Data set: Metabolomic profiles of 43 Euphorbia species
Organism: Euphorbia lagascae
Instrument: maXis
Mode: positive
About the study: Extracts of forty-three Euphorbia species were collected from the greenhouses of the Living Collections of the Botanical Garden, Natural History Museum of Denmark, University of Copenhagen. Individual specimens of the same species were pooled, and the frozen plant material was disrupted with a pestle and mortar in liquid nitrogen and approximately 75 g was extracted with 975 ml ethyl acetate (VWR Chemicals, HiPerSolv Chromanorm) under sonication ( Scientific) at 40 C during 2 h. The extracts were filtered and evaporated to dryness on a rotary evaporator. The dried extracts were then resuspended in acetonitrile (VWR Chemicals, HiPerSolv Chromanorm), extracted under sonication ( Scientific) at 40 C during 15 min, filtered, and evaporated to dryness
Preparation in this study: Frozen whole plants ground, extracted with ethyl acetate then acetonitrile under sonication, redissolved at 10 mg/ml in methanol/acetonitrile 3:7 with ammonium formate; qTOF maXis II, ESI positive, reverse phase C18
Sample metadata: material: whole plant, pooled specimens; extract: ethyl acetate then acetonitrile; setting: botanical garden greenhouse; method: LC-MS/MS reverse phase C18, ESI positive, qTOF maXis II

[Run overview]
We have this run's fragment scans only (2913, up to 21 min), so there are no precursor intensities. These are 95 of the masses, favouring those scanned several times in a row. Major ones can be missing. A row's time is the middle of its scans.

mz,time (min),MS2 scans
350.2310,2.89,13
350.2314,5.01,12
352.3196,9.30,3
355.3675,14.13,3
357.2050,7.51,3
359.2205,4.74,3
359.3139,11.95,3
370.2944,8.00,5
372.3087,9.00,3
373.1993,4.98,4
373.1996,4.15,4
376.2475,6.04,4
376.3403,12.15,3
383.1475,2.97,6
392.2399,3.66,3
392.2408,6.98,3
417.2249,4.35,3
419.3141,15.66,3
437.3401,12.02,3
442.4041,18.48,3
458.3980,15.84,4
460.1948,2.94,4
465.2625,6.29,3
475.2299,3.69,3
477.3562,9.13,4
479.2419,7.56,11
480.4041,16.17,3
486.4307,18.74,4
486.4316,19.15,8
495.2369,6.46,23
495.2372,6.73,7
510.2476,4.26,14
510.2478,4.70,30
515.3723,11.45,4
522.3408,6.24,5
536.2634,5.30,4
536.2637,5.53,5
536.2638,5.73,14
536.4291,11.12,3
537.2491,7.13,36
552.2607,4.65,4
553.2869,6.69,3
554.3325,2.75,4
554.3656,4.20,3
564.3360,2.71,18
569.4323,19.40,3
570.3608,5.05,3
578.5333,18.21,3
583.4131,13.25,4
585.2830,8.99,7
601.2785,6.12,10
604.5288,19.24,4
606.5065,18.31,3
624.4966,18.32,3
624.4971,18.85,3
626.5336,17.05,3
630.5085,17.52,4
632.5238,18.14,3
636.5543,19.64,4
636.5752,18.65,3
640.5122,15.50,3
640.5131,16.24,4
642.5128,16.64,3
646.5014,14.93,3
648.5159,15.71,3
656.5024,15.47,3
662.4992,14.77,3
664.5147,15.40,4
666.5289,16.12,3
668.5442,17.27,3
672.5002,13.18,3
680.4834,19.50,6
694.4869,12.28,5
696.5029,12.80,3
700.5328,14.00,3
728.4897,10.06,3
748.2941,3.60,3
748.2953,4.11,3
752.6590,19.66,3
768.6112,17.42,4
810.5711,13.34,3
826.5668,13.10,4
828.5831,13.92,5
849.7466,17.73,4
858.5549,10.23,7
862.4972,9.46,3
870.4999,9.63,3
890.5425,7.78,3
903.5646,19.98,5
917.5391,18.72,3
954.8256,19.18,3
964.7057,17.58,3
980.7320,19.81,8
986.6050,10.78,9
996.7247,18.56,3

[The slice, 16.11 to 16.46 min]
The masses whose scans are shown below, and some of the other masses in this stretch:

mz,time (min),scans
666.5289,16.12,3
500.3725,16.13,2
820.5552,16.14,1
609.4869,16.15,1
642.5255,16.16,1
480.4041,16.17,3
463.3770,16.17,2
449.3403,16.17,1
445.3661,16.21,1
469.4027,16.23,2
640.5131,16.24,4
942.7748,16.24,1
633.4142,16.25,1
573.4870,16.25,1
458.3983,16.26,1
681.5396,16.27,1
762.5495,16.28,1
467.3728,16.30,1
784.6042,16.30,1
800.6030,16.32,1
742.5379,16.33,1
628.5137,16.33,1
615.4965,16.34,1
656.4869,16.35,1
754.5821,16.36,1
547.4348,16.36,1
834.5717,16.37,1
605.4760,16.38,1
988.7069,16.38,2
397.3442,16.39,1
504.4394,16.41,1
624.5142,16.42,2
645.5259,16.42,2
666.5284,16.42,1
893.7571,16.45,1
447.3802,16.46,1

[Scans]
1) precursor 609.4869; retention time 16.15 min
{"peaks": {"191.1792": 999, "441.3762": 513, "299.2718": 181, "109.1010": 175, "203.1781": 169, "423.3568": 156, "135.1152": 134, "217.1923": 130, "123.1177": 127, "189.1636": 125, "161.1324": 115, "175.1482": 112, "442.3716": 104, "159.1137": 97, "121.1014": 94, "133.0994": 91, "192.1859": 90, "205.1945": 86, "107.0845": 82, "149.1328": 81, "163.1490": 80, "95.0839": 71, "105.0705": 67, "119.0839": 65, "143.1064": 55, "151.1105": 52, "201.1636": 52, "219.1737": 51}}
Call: By mass alone: 143.1064 C8H15O2+, 119.0839 C9H11+, 109.1010 C8H13+, 107.0845 C8H11+, 95.0839 C7H11+. Formula: undetermined. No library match.

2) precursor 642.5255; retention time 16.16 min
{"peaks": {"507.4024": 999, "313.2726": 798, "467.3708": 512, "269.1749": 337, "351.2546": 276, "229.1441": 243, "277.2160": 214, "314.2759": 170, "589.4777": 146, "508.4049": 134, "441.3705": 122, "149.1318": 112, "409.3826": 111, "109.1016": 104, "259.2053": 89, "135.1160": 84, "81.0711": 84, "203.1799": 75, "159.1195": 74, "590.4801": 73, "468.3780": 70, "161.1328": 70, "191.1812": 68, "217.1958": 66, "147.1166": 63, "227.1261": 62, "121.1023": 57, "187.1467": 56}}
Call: Formula: undetermined. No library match.

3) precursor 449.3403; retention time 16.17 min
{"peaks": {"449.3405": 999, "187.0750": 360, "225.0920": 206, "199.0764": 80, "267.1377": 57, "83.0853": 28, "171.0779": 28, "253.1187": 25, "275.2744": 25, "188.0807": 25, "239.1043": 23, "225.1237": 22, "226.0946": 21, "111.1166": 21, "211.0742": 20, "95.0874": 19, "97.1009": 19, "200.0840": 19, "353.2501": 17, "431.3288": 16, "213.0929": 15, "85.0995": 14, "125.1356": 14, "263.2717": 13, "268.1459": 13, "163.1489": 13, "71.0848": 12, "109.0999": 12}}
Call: By mass alone: 111.1166 C8H15+, 97.1009 C7H13+, 83.0853 C6H11+. Formula: undetermined. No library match.

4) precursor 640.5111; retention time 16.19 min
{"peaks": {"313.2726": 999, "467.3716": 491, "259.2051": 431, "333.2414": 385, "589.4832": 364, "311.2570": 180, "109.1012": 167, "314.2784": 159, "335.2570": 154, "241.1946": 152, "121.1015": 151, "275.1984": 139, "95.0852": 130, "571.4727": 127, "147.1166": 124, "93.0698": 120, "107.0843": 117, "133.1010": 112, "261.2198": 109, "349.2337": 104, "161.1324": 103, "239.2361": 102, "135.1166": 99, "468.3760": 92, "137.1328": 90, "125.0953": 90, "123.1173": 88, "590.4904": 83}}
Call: Tentative composition C37H70NO7+. The call may need more than this one scan.
Peak assignments: 467.3716: C28H51O5+; 349.2337: C21H33O4+; 335.2570: C21H35O3+; 333.2414: C21H33O3+; 313.2726: C19H37O3+; 311.2570: C19H35O3+; 275.1984: C18H27O2+; 261.2198: C18H29O+; 259.2051: C18H27O+; 241.1946: C18H25+; 239.2361: C16H31O+; 125.0953: C8H13O+; 109.1012: C8H13+; 107.0843: C8H11+; 95.0852: C7H11+; 93.0698: C7H9+

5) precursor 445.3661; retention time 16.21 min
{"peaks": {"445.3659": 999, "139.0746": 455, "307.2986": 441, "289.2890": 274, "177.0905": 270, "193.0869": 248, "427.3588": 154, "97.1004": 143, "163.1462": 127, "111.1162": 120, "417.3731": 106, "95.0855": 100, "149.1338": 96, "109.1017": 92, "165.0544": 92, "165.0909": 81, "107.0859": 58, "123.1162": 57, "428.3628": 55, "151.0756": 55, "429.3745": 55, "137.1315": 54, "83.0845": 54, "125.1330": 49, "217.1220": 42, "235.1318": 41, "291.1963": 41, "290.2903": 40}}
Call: Composition C29H49O3+; not identified further.
Peak assignments: 445.3659: C29H49O3+ precursor; 307.2986: C21H39O+; 235.1318: C14H19O3+; 177.0905: C11H13O2+; 163.1462: C12H19+; 139.0746: C8H11O2+; 137.1315: C10H17+; 123.1162: C9H15+; 111.1162: C8H15+; 97.1004: C7H13+; 95.0855: C7H11+; 83.0845: C6H11+

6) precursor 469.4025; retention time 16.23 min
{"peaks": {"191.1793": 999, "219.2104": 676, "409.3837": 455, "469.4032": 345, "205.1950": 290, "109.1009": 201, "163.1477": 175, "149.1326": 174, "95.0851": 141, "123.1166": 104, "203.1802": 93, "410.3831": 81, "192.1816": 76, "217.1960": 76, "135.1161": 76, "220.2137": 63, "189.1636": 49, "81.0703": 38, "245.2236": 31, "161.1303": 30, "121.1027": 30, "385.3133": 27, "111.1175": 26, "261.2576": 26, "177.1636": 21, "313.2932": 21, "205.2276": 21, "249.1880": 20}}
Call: By mass alone: 163.1477 C12H19+, 123.1166 C9H15+, 109.1009 C8H13+, 95.0851 C7H11+. Formula: undetermined. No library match.

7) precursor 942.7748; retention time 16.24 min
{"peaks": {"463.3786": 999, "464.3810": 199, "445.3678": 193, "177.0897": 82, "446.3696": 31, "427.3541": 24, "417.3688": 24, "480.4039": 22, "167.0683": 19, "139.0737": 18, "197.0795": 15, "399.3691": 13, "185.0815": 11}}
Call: Tentative composition C58H104NO8+. This ion alone may not settle the call.
Peak assignments: 463.3786: C32H49NO+•; 445.3678: C32H47N+•; 177.0897: C11H13O2+

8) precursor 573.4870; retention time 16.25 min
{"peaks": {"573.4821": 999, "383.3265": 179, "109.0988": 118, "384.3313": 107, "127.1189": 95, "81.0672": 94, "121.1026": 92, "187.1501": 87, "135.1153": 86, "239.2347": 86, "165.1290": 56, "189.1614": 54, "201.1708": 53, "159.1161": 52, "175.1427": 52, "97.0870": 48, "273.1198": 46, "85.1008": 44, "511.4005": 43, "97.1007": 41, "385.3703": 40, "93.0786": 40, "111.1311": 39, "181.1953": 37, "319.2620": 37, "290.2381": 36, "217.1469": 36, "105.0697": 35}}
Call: Tentative composition C37H65O4+.

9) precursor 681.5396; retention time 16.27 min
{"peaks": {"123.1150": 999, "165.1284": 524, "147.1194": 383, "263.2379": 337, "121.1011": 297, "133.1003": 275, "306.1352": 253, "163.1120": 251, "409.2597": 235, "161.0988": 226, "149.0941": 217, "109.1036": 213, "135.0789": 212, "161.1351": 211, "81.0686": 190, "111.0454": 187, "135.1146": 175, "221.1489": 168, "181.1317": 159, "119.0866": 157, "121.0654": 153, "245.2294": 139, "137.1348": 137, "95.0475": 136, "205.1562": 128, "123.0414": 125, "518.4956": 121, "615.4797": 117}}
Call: By mass alone: 123.1150 C9H15+, 81.0686 C6H9+. Formula: undetermined. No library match.

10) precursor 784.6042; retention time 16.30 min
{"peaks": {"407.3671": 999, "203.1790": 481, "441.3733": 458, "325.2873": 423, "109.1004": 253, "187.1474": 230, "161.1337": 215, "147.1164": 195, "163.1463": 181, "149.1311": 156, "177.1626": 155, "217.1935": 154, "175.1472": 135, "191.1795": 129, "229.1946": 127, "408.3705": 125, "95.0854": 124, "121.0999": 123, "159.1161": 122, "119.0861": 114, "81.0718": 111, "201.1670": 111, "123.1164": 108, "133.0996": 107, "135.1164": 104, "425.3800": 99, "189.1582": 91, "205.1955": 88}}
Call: Likely formula C48H78O7 ([M+NH4]+, ion C48H82NO7+).
Peak assignments: 325.2873: C24H37+; 217.1935: C16H25+; 203.1790: C15H23+; 187.1474: C14H19+; 177.1626: C13H21+; 175.1472: C13H19+; 163.1463: C12H19+; 159.1161: C12H15+; 123.1164: C9H15+; 109.1004: C8H13+; 95.0854: C7H11+

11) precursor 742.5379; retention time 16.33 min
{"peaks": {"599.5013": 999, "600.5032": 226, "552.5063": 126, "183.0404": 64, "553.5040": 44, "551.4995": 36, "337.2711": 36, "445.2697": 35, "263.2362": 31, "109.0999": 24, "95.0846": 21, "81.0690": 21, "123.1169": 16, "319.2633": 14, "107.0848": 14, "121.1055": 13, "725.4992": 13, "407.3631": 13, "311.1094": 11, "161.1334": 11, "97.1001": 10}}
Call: Likely formula C41H73O8P ([M+NH4]+, ion C41H77NO8P+). Likely class: Glycerophospholipids.
Possible structures for C41H73O8P [M+NH4]+ (probability): 0.14 CCCCCC=CCC=CCCCCCCCC(=O)OCC(COP(=O)(O)OCC)OC(=O)CCCCCCCC=CCC=CCCCCC; 0.03 CCCC=CCC=CCCCCCCCC(=O)OCC(COP(=O)(O)OCC)OC(=O)CCCCCCCCCC=CCC=CCCCCC; 0.83 something else
Peak assignments: 599.5013: C39H67O4+; 183.0404: C5H12O5P+

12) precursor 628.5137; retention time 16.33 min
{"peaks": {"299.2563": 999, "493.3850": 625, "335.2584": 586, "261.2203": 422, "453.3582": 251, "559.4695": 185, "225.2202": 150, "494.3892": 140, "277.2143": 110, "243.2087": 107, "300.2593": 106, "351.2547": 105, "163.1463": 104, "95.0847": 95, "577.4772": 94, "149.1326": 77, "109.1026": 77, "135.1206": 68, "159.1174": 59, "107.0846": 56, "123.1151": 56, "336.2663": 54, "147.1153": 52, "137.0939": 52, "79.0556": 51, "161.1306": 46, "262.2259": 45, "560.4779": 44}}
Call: Composition C36H70NO7+; not identified further.
Peak assignments: 336.2663: C24H34N+; 335.2584: C24H33N+•; 299.2563: C18H35O3+; 277.2143: C18H29O2+; 261.2203: C18H29O+; 243.2087: C18H27+; 225.2202: C15H29O+; 163.1463: C12H19+; 123.1151: C9H15+; 107.0846: C8H11+; 95.0847: C7H11+

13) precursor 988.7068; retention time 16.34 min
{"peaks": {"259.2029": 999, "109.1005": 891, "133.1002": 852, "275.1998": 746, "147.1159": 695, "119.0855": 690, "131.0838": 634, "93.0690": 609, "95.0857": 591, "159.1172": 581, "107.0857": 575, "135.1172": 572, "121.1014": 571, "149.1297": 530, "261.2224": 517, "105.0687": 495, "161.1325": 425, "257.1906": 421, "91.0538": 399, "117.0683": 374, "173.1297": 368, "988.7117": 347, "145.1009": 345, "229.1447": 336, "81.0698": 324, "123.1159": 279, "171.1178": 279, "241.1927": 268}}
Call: By mass alone: 145.1009 C11H13+, 131.0838 C10H11+, 123.1159 C9H15+, 119.0855 C9H11+, 117.0683 C9H9+, 109.1005 C8H13+, 105.0687 C8H9+, 95.0857 C7H11+, 93.0690 C7H9+, 91.0538 C7H7+, 81.0698 C6H9+. Often a marker: 91.0538 (benzyl or tropylium); isomers are possible. Formula: undetermined. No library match.

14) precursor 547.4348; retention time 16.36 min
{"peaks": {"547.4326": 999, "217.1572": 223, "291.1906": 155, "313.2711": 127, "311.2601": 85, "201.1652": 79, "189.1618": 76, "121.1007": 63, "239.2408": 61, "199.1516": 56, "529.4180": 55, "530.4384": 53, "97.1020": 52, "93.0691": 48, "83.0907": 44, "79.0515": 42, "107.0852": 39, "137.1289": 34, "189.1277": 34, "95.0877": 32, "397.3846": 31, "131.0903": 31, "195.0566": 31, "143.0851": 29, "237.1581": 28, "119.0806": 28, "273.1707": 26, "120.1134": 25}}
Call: Composition C34H59O5+; not identified further.

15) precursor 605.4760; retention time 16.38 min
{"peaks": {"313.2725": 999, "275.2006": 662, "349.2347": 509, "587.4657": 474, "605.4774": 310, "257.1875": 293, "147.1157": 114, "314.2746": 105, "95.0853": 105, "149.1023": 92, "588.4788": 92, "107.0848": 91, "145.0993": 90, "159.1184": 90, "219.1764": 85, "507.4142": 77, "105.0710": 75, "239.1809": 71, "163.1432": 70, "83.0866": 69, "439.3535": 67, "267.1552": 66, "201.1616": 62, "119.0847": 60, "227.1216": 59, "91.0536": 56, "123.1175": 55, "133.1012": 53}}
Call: Tentative composition C37H65O6+.
Peak assignments: 605.4774: C37H65O6+ precursor; 587.4657: C37H63O5+ (loss of H2O); 507.4142: C35H55O2+; 349.2347: C21H33O4+; 313.2725: C19H37O3+; 257.1875: C18H25O+; 201.1616: C15H21+; 145.0993: C11H13+; 119.0847: C9H11+; 107.0848: C8H11+; 95.0853: C7H11+; 91.0536: C7H7+

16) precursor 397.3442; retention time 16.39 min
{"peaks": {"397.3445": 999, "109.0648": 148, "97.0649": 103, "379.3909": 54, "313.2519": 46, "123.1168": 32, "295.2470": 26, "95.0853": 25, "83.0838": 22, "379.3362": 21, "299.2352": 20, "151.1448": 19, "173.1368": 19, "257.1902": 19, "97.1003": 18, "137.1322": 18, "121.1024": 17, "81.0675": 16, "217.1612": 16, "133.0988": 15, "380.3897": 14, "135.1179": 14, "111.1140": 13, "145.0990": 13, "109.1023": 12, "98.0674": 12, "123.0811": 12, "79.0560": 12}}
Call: Tentative composition C28H45O+. Likely class: Steroids and steroid derivatives.
Possible structures for C28H44O [M+H]+ (probability): 0.13 C=CC(C)CCCC(C)C1CCC2C3CCC4=CC(=O)CCC4(C)C3CCC12C; 0.12 CC(C)=C(C)CCC(C)C1CCC2C3CCC4=CC(=O)CCC4(C)C3CCC12C; 0.08 C=C(C)C(C)CCC(C)C1CCC2C3CCC4=CC(=O)CCC4(C)C3CCC12C; 0.03 CC(C)C(C)C=CC(C)C1CCC2C3CCC4=CC(=O)CCC4(C)C3CCC12C; 0.64 something else
Peak assignments: 397.3445: C28H45O+ precursor; 313.2519: C22H33O+ (loss of C6H12); 299.2352: C21H31O+ (loss of C7H14); 137.1322: C10H17+; 123.1168: C9H15+; 109.0648: C7H9O+; 97.1003: C7H13+; 97.0649: C6H9O+; 95.0853: C7H11+

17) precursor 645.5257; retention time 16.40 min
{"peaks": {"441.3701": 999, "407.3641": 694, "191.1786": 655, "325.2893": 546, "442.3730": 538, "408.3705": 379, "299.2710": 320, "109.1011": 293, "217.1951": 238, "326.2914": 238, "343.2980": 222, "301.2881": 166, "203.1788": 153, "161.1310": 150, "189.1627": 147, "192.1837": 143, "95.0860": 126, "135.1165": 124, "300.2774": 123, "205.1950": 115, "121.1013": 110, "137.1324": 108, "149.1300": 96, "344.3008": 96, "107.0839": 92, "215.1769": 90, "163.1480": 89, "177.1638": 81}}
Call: By mass alone: 109.1011 C8H13+, 107.0839 C8H11+. Formula: undetermined. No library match.

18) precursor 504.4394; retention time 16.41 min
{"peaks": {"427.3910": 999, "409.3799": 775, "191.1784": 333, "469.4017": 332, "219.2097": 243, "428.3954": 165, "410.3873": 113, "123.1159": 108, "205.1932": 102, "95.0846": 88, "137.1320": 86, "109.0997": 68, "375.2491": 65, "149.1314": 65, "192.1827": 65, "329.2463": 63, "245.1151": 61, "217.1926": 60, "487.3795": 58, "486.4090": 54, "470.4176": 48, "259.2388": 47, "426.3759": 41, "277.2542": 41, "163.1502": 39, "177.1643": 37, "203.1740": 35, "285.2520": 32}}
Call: Likely formula C32H54O3 ([M+NH4]+, ion C32H58NO3+).
Peak assignments: 469.4017: C32H53O2+ (loss of H2O + NH3); 427.3910: C30H51O+ (loss of C2H7NO2); 410.3873: C30H50+•; 409.3799: C30H49+; 259.2388: C19H31+; 219.2097: C16H27+; 217.1926: C16H25+; 205.1932: C15H25+; 191.1784: C14H23+; 137.1320: C10H17+; 123.1159: C9H15+; 109.0997: C8H13+; 95.0846: C7H11+

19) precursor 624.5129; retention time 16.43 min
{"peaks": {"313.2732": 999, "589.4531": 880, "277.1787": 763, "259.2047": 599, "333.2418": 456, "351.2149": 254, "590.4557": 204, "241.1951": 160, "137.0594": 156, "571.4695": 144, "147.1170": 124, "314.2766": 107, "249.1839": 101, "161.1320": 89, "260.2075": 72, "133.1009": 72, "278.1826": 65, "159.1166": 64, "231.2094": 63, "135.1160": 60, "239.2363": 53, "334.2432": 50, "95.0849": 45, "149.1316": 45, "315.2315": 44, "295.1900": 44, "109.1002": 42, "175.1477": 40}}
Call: By mass alone: 137.0594 C8H9O2+. Formula: undetermined. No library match.

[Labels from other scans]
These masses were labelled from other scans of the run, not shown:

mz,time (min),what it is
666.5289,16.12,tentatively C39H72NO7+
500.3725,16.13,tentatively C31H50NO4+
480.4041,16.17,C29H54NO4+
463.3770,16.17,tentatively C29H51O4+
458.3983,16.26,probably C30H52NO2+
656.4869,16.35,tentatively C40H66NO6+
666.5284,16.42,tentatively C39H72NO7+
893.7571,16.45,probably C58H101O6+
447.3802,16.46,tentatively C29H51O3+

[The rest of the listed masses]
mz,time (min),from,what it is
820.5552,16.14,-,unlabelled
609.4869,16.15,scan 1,unlabelled
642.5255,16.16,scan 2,unlabelled
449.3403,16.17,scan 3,unlabelled
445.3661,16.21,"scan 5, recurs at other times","C29H49O3+ (perhaps background, or a peak's tail)"
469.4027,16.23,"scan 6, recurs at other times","unlabelled (perhaps background, or a peak's tail)"
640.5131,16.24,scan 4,tentatively C37H70NO7+
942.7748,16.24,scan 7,tentatively C58H104NO8+
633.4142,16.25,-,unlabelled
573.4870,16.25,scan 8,tentatively C37H65O4+
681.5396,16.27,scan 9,unlabelled
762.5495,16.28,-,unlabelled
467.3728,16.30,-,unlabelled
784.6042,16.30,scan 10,probably C48H78O7 [M+NH4]+
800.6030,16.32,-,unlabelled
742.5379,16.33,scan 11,probably C41H73O8P [M+NH4]+
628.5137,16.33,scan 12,C36H70NO7+
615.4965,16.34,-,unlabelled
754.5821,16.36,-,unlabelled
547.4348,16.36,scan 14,probably C34H59O5+
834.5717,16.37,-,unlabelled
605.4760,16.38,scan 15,tentatively C37H65O6+
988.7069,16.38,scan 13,unlabelled
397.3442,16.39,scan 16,tentatively C28H45O+
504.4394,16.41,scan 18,probably C32H54O3 [M+NH4]+
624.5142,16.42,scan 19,unlabelled
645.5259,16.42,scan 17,unlabelled